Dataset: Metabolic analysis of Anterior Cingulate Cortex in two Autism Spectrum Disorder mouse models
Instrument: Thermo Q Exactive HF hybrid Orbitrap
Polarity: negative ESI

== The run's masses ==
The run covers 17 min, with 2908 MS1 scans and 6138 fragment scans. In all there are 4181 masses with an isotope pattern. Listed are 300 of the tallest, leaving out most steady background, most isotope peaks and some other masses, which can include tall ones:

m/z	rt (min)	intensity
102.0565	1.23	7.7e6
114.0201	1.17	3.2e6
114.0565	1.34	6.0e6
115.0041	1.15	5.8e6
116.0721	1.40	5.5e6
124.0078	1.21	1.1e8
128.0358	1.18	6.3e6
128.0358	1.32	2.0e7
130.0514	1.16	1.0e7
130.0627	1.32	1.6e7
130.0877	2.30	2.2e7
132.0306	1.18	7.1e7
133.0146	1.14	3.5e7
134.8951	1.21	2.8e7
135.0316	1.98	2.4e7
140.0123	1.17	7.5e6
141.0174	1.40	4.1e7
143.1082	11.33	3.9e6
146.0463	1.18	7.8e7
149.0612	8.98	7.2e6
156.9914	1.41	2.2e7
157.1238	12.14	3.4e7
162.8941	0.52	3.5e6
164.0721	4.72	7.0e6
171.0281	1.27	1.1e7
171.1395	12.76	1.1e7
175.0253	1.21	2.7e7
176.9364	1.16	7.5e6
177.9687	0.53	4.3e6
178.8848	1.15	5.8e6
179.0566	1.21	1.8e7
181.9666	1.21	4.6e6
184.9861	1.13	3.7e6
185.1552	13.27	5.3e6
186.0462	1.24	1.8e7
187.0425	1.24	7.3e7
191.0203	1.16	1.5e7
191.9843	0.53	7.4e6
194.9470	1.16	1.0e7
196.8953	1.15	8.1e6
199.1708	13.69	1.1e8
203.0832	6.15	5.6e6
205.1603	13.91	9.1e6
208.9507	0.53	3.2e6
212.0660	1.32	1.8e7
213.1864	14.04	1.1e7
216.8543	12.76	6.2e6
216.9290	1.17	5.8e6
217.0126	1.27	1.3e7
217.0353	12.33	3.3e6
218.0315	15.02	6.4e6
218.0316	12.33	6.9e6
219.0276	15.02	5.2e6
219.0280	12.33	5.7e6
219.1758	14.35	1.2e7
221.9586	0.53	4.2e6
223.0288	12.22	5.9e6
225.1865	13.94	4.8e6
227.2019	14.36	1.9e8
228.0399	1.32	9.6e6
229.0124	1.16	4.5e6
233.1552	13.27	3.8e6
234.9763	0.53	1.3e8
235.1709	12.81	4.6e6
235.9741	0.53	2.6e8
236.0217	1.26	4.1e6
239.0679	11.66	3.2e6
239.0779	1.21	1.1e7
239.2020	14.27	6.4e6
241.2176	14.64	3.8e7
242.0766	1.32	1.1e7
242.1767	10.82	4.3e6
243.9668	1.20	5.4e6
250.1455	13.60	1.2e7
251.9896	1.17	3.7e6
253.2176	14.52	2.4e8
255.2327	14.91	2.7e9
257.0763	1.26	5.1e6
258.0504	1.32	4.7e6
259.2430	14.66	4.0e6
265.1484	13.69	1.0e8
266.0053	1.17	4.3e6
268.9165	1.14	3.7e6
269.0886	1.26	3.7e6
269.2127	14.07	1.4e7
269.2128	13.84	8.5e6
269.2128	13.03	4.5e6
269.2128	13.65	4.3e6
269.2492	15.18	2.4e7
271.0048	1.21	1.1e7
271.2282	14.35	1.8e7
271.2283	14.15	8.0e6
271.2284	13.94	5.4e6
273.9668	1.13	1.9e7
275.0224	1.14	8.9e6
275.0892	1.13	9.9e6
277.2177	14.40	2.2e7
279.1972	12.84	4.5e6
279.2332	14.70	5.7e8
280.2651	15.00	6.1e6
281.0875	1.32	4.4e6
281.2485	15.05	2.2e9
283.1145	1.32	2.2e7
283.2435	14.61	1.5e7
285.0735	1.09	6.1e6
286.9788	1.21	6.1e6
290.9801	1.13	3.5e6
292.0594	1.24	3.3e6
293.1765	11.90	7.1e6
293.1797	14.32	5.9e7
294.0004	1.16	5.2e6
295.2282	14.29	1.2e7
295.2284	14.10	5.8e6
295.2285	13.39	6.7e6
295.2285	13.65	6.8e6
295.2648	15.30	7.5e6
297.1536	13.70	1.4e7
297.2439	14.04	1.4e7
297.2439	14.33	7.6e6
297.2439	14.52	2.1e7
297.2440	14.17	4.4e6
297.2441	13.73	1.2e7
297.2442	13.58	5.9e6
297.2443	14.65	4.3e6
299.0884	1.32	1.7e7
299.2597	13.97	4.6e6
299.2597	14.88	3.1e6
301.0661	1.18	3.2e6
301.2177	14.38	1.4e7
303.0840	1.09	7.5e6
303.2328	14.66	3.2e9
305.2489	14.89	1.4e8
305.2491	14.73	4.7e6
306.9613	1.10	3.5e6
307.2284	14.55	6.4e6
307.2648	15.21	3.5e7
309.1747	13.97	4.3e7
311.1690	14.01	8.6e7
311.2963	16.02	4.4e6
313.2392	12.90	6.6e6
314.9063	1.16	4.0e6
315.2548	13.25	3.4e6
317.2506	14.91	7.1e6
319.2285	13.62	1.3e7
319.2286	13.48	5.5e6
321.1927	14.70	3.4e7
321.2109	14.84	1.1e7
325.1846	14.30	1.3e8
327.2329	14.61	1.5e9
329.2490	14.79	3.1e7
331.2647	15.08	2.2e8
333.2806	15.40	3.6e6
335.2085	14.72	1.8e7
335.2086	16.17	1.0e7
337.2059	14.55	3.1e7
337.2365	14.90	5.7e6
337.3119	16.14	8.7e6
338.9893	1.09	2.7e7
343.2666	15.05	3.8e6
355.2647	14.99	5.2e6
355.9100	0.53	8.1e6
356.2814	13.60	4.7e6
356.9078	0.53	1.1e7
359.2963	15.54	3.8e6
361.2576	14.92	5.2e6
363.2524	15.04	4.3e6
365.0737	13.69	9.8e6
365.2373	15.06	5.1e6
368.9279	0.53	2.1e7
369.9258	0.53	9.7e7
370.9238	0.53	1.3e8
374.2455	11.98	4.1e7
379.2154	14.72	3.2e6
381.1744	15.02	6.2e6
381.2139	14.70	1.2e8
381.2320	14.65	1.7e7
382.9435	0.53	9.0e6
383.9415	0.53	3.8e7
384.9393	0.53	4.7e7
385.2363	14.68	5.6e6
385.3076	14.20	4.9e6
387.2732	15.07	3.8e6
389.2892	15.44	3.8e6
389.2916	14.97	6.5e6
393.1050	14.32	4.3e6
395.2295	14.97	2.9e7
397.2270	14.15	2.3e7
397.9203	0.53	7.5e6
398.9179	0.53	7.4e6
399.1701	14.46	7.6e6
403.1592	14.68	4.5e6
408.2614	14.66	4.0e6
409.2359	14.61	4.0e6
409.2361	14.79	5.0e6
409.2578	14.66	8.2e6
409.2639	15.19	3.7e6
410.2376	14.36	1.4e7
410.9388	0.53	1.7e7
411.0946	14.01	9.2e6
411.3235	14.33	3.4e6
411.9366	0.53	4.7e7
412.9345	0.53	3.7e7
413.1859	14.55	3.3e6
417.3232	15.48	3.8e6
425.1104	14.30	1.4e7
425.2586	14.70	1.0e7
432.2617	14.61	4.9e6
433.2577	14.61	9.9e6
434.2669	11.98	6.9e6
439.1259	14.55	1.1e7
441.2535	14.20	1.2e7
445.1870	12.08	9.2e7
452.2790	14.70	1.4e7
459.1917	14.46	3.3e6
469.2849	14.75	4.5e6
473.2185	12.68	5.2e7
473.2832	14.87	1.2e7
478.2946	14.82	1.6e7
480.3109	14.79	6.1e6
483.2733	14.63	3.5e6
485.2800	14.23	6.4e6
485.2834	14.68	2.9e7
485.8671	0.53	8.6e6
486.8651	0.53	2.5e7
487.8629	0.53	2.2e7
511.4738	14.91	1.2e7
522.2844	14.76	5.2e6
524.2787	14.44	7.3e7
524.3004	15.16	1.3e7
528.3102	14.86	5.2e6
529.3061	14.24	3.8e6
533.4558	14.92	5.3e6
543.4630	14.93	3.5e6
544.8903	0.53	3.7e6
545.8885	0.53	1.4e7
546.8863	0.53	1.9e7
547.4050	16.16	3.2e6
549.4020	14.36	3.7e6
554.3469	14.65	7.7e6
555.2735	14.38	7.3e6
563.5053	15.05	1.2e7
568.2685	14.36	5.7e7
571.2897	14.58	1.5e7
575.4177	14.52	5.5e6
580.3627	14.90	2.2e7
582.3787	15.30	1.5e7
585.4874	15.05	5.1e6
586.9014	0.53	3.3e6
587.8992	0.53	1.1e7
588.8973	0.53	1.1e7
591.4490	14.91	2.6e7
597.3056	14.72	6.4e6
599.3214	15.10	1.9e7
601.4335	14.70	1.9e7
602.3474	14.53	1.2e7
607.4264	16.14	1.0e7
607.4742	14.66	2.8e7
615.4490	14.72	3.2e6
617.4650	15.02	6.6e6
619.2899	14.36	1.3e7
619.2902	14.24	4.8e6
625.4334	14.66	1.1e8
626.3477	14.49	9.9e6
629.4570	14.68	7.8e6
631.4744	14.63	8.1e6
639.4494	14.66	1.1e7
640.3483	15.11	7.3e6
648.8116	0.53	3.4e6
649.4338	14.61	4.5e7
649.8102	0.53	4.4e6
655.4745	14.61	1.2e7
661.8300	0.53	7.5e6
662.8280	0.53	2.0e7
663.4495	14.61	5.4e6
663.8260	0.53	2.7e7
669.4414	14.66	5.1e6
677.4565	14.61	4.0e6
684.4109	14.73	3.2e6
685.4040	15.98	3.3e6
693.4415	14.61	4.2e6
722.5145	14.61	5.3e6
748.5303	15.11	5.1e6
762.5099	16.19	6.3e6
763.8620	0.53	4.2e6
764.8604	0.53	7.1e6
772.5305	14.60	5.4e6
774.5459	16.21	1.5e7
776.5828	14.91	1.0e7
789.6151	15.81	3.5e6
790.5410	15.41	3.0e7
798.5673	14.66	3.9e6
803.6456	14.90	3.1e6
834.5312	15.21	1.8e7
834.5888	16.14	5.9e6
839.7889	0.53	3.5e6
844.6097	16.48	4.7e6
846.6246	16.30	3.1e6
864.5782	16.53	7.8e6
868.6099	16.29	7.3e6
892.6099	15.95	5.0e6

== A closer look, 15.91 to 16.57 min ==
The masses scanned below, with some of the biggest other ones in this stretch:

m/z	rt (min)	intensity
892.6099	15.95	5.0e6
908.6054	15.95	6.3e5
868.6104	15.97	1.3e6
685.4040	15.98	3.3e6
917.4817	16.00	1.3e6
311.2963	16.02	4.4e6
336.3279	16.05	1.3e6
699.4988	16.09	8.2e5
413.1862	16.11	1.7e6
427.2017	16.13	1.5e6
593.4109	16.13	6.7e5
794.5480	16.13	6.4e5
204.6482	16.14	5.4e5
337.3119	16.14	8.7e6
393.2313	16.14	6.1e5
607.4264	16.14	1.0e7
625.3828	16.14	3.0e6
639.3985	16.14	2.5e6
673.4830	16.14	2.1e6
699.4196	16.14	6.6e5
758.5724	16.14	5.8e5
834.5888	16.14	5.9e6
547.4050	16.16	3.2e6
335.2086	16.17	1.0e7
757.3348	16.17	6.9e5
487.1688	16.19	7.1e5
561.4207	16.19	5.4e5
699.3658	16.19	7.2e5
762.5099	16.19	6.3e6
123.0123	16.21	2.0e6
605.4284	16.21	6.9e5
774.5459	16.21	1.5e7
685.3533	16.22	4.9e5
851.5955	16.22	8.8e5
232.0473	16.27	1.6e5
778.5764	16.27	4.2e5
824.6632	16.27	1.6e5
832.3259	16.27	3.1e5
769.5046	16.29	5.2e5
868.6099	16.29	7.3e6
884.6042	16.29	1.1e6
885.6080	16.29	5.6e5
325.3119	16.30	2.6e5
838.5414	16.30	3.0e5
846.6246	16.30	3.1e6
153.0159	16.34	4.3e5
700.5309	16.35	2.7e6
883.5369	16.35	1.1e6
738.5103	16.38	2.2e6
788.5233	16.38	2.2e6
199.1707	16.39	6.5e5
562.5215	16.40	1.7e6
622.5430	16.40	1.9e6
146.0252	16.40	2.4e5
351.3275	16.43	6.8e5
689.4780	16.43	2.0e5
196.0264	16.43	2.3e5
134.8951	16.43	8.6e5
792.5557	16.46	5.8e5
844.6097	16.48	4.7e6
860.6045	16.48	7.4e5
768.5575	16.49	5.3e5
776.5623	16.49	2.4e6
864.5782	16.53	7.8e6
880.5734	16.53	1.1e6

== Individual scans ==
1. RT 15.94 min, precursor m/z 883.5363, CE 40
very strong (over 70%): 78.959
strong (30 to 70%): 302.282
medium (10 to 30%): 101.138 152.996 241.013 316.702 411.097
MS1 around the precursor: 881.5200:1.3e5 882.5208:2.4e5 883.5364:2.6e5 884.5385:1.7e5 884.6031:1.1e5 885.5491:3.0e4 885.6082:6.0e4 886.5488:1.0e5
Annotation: C47H80O13P-; most likely C47H81O13P as [M-H]-. No structure assigned. Confidence 0.92. Likely class: Glycerophospholipids. This scan alone may not settle the call.
Fragment ions:
78.959: O3P-
152.996: C3H6O5P-
241.013: C6H10O8P-

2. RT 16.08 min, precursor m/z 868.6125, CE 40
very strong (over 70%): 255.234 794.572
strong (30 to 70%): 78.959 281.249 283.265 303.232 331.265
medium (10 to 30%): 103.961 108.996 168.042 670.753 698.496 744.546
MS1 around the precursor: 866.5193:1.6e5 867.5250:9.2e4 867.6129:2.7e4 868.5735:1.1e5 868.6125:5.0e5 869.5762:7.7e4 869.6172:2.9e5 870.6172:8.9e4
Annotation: Level 3: PC 38:4 | C46H84NO8P | [M+CH3COO]-. Only the total of carbons and double bonds is known.
Fragment ions:
78.959: O3P-
168.042: C8H8O4-•
255.234: C16H31O2-
281.249: C18H33O2-
283.265: C18H35O2-
331.265: C22H35O2-
794.572: C45H81NO8P-

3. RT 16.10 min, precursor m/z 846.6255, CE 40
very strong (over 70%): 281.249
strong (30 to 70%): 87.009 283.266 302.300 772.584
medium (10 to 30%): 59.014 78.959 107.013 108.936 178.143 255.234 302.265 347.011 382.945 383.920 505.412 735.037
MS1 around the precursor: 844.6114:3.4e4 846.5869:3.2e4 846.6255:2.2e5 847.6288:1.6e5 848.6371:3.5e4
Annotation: [M+CH3COO]- of PC 18:0_18:1, C44H86NO8P (rule-based lipid annotation). Double-bond positions are not determined.
Fragment ions:
59.014: C2H3O2-
78.959: O3P-
87.009: C3H3O3-
255.234: C16H31O2-
281.249: C18H33O2-
283.266: C18H35O2-
505.412: C28H57O7-

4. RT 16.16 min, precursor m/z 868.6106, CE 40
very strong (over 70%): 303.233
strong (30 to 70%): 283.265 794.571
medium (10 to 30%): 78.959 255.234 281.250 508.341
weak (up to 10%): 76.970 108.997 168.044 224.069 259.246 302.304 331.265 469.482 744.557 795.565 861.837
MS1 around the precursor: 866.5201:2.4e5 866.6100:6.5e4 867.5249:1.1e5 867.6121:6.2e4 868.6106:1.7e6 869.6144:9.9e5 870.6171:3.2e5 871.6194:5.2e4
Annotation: Appears at about the same time as scan 3, and together they fit one molecule, C44H86NO8P, as [M+CH3COO]- there and [M-H+CH3COONa]- here. From this scan alone: Fragments are those of a phosphatidylcholine. Mass fits PC 18:0_20:4, C46H84NO8P, as [M+CH3COO]-. Chain lengths come from the fragments; sn-positions and double-bond positions are open.
Fragment ions:
78.959: O3P-
168.044: C4H11NO4P-
224.069: C7H15NO5P-
255.234: C16H31O2-
281.250: C18H33O2-
283.265: C18H35O2-
303.233: C20H31O2-
331.265: C22H35O2-
508.341: C25H51NO7P-
744.557: C41H79NO8P-
794.571: C45H81NO8P-

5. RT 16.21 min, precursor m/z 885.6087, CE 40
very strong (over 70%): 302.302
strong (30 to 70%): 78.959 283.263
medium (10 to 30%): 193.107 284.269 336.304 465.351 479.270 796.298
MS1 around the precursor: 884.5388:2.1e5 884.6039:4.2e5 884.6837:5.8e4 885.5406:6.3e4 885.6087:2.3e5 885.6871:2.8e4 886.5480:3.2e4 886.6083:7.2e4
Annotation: Ion formula probably C48H87NO11P-. What was isolated is the M+1 isotope of that ion.

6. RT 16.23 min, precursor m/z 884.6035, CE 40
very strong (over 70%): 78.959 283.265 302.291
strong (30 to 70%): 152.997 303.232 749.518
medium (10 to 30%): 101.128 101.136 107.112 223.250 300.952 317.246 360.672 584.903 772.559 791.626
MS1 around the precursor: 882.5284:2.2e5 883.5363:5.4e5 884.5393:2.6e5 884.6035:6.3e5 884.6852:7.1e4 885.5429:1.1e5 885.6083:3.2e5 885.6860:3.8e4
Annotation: Ion formula probably C48H87NO11P-.

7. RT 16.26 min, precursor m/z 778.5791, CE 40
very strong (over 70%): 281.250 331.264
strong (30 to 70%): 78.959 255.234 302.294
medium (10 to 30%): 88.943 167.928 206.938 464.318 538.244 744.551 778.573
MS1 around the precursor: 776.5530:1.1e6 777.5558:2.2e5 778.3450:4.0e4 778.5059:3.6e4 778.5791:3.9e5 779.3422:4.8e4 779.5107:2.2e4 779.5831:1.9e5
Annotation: Ion formula probably C45H81NO7P-. This scan alone may not settle the call.

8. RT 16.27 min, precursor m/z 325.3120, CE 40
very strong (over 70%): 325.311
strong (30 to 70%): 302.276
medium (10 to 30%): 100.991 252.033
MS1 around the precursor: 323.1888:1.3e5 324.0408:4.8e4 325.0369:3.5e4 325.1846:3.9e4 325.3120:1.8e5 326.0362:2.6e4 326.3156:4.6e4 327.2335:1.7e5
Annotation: Ion formula probably C21H41O2-.

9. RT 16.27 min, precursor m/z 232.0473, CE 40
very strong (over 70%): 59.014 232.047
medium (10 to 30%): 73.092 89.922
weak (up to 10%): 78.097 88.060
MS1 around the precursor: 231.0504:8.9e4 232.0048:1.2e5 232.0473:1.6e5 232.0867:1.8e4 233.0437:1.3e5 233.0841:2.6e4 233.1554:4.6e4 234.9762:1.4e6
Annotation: Ion formula probably C8H10NO7-. This scan alone may not settle the call. Confidence 0.77.
Fragment ions:
59.014: C2H3O2-
232.047: precursor
Possible structures for C8H11NO7 [M-H]- (probability):
2,3-diacetyloxy-4-amino-4-oxobutanoic acid, CC(=O)OC(C(N)=O)C(OC(C)=O)C(=O)O 0.17
CC(=O)OC1COC2C(O[N+](=O)[O-])COC12 0.04
other 0.79

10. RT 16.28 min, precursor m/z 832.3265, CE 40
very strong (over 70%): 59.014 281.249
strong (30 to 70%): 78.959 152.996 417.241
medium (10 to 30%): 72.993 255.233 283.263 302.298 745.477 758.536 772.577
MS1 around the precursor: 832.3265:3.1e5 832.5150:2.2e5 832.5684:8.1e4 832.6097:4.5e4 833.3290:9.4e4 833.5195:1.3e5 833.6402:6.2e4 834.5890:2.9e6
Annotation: Not annotated. The spectrum may be mixed.

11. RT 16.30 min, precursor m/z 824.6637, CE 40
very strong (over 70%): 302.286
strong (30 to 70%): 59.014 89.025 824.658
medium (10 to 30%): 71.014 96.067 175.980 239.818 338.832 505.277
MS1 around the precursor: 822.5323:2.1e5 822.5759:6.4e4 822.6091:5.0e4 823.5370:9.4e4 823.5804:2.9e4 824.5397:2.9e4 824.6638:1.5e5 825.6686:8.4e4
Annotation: No annotation.

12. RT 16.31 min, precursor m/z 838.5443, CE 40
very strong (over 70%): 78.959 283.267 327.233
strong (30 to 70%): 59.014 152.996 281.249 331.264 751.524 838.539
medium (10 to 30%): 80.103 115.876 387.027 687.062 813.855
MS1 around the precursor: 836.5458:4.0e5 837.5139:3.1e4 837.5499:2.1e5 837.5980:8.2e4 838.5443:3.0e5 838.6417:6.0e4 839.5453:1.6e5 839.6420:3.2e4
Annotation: The ion is C49H77NO8P-. Confidence 0.95. Likely class: Glycerophospholipids. This scan alone may not settle the call.
Fragment ions:
59.014: C2H3O2-
78.959: O3P-
152.996: C3H6O5P-
281.249: C18H33O2-
327.233: C22H31O2-
838.539: precursor

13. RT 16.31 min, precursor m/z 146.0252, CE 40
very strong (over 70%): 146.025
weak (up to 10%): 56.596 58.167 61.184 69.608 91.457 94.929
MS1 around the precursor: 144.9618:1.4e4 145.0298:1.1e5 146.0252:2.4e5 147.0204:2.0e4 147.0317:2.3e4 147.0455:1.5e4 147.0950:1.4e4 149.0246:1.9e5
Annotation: Ion formula probably C8H4NO2-. This scan alone may not settle the call.

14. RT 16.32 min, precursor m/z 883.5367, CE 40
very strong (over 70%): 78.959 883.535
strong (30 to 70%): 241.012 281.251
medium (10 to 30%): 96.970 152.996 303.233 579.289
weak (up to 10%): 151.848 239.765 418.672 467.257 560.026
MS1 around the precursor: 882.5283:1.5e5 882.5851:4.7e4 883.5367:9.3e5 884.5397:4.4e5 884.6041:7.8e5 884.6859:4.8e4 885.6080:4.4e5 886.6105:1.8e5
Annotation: [M-H]- of PI 18:1_20:4, C47H81O13P (rule-based lipid annotation). Double-bond positions are not determined.
Fragment ions:
78.959: O3P-
96.970: H2O4P-
152.996: C3H6O5P-
241.012: C6H10O8P-
467.257: C25H40O6P-
883.535: precursor

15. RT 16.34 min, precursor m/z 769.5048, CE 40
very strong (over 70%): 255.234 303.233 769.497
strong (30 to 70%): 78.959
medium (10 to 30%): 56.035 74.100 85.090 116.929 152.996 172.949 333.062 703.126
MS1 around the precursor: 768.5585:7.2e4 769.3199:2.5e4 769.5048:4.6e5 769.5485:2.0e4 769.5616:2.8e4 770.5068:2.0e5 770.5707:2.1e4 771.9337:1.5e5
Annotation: Lipid: PG 16:0_20:4 (C42H75O10P, [M-H]-). Double-bond positions are not determined.
Fragment ions:
78.959: O3P-
152.996: C3H6O5P-
255.234: C16H31O2-
303.233: C20H31O2-
769.497: precursor

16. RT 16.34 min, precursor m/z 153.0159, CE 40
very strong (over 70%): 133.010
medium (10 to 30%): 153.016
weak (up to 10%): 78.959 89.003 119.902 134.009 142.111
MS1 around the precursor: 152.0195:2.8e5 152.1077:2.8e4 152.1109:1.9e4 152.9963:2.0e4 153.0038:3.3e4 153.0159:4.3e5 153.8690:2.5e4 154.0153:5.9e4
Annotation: Neutral losses: HF to 133.010. Ranked ion formulas (unconfirmed): C8H3F2O-, score 0.99. The first would be C8H4F2O as [M-H]-.

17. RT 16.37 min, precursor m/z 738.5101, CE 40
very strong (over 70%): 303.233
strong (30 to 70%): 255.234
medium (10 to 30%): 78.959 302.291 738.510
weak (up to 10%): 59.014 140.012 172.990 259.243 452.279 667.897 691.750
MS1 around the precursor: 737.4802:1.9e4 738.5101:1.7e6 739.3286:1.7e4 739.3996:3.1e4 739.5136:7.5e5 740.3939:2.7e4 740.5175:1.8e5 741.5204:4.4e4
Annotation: Level 3: PE 16:0_20:4 | C41H74NO8P | [M-H]-.
Fragment ions:
78.959: O3P-
140.012: C2H7NO4P-
255.234: C16H31O2-
259.243: C19H31-
303.233: C20H31O2-
452.279: C21H43NO7P-
738.510: precursor

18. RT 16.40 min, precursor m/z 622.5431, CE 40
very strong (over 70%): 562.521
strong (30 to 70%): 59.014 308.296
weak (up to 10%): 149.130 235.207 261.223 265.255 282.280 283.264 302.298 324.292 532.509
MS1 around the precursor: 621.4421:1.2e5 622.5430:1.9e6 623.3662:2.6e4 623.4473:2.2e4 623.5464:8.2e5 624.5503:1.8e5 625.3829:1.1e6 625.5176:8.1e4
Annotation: The ion is C38H72NO5-. Confidence 1.00.
Fragment ions:
59.014: C2H3O2-
235.207: C16H27O-
261.223: C18H29O-
265.255: C18H33O-
282.280: C18H36NO-
283.264: C18H35O2-
308.296: C20H38NO-
324.292: C20H38NO2-
562.521: C36H68NO3-

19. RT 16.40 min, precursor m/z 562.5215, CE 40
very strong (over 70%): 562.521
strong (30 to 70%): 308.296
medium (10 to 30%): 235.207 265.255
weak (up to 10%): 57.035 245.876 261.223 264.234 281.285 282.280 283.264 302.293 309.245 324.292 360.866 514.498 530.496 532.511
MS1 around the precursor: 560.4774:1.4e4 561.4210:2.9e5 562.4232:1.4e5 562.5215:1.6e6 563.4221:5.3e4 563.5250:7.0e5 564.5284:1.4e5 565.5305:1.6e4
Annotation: Appears at about the same time as scan 18, which has this ion among its fragments, so it may be a piece formed before the scan. Without that clue: The ion is C36H68NO3-. Confidence 1.00.
Fragment ions:
57.035: C3H5O-
235.207: C16H27O-
261.223: C18H29O-
264.234: C17H30NO-
265.255: C18H33O-
282.280: C18H36NO-
308.296: C20H38NO-
309.245: C19H33O3-
324.292: C20H38NO2-
530.496: C35H64NO2-
532.511: C35H66NO2-
562.521: precursor

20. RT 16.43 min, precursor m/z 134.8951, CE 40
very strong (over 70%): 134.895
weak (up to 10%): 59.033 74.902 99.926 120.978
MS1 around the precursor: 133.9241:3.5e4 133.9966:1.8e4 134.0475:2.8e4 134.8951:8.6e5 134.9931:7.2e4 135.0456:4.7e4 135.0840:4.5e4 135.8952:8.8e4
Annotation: Reads as inorganic or metal-containing ion. Confidence 0.65.

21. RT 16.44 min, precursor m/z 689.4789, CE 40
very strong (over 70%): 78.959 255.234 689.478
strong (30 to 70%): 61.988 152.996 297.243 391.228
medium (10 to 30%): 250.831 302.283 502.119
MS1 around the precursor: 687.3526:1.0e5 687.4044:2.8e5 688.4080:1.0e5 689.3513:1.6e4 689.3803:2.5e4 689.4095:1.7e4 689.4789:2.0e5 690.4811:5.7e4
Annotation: Ion formula probably C37H70O9P-. Confidence 0.79. Likely class: Glycerophospholipids.
Fragment ions:
78.959: O3P-
152.996: C3H6O5P-
255.234: C16H31O2-
391.228: C19H36O6P-
689.478: precursor

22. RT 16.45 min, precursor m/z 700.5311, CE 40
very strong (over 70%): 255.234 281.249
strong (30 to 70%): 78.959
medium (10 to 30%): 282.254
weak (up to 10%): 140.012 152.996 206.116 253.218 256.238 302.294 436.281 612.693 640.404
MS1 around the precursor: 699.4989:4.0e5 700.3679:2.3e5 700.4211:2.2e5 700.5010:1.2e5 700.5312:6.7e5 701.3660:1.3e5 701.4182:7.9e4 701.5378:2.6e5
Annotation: C39H75NO7P-; most likely C39H76NO7P as [M-H]-. No structure assigned. Confidence 0.99.
Fragment ions:
78.959: O3P-
140.012: C2H7NO4P-
152.996: C3H6O5P-
253.218: C16H29O2-
255.234: C16H31O2-
281.249: C18H33O2-

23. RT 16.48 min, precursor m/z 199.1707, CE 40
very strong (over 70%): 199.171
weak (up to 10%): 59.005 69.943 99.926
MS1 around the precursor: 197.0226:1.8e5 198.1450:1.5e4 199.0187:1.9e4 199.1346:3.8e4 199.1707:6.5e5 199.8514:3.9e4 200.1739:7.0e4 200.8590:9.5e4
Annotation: The ion is C12H23O2-.

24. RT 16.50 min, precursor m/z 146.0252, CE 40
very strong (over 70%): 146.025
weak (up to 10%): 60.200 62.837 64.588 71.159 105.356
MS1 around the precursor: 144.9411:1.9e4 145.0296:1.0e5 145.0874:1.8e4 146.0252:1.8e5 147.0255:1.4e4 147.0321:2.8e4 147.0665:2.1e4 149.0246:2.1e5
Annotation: The ion is C8H4NO2-. This scan alone may not settle the call.

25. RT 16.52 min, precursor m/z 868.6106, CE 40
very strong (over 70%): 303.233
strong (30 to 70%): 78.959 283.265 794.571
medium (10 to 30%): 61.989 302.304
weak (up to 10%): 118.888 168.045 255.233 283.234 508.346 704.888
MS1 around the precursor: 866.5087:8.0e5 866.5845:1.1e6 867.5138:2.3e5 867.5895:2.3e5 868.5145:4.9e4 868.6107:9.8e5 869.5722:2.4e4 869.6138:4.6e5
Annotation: This mass peaks at the same time as that of scan 3, and the two masses fit one molecule, C44H86NO8P, as [M+CH3COO]- there and [M-H+CH3COONa]- here. Going by this scan only: PC 18:0_20:4, C46H84NO8P, [M+CH3COO]-; phosphatidylcholine by its class-specific fragments.
Fragment ions:
78.959: O3P-
168.045: C11H6NO-
255.233: C16H31O2-
283.265: C18H35O2-
303.233: C20H31O2-
794.571: C45H81NO8P-

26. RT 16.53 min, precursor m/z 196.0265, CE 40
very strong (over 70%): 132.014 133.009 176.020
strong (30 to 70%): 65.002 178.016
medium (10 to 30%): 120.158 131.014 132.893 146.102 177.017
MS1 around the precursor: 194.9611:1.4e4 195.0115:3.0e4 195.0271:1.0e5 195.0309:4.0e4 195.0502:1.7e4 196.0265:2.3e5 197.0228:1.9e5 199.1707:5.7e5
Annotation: Neutral losses: H2O to 178.016, HF to 176.020.

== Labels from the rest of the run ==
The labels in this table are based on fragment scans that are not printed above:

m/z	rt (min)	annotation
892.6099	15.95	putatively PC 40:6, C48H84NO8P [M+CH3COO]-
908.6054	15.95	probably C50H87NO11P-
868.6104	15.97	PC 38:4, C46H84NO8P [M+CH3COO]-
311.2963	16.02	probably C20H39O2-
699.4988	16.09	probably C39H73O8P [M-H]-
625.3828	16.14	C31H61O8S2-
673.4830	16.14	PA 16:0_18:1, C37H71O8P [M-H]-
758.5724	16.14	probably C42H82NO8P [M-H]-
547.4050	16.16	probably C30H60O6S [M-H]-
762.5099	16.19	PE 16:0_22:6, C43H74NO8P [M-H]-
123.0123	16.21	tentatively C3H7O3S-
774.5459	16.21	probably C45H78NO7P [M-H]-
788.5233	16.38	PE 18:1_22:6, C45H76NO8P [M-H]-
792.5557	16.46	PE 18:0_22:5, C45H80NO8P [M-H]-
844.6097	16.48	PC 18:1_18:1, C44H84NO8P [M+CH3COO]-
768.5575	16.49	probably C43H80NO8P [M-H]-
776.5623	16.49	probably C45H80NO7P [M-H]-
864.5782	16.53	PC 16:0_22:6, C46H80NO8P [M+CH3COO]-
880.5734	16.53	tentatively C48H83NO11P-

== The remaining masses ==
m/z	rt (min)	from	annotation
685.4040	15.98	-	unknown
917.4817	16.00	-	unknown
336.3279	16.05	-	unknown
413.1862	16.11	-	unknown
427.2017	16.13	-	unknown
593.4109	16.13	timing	probably [M+HCOO]- of the molecule that gives 547.4050 (C30H60O6S)
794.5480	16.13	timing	probably [M+Cl]- of the molecule that gives 758.5724 (C42H82NO8P)
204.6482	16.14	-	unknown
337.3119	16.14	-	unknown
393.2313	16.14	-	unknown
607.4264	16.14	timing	probably [M+CH3COO]- of the molecule that gives 547.4050 (C30H60O6S)
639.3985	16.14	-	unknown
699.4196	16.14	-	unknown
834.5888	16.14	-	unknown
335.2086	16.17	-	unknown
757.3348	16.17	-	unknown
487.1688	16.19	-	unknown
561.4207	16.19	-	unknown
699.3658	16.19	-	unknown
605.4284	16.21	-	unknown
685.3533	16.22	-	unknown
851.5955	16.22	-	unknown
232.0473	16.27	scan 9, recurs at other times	tentatively C8H10NO7- (perhaps background, or a peak's tail)
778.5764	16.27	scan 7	tentatively C45H81NO7P-
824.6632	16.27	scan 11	unknown
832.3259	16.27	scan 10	unknown
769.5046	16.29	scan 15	PG 16:0_20:4 or its isomer BMP, C42H75O10P [M-H]-
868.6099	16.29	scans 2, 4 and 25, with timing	PC 38:4, C46H84NO8P [M+CH3COO]-, though it may just be [M-H+CH3COONa]- of the molecule that gives 846.6246 (PC 18:0_18:1)
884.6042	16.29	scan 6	tentatively C48H87NO11P-
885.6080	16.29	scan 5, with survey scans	probably an isotope peak of 884.6042
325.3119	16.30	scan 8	tentatively C21H41O2-
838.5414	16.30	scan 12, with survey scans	probably an isotope peak of 836.5450, and not the ion that its scan alone suggests
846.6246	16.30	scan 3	PC 18:0_18:1, C44H86NO8P [M+CH3COO]-
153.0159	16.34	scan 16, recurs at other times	unknown (perhaps background, or a peak's tail)
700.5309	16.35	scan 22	probably C39H76NO7P [M-H]-
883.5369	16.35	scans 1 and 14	PI 18:1_20:4, C47H81O13P [M-H]-
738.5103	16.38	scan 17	PE 16:0_20:4, C41H74NO8P [M-H]-
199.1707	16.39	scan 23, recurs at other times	probably C12H23O2- (perhaps background, or a peak's tail)
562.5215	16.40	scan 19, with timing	C36H68NO3-, probably an in-source fragment of the molecule that gives 622.5430 (C38H72NO5-)
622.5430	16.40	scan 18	C38H72NO5-
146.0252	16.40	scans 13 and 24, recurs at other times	tentatively C8H4NO2- (perhaps background, or a peak's tail)
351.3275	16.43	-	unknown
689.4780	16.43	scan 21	tentatively C37H70O9P-
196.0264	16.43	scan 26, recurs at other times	unknown (perhaps background, or a peak's tail)
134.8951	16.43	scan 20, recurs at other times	probably an inorganic or metal-containing ion (perhaps background, or a peak's tail)
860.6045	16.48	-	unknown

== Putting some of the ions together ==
- At 16.14 min, 2 masses probably come from one molecule, C42H82NO8P: 758.5724 [M-H]- and 794.5480 [M+Cl]-.
- At 16.16 min, 3 masses probably come from one molecule, C30H60O6S: 547.4050 [M-H]-, 593.4109 [M+HCOO]- and 607.4264 [M+CH3COO]-.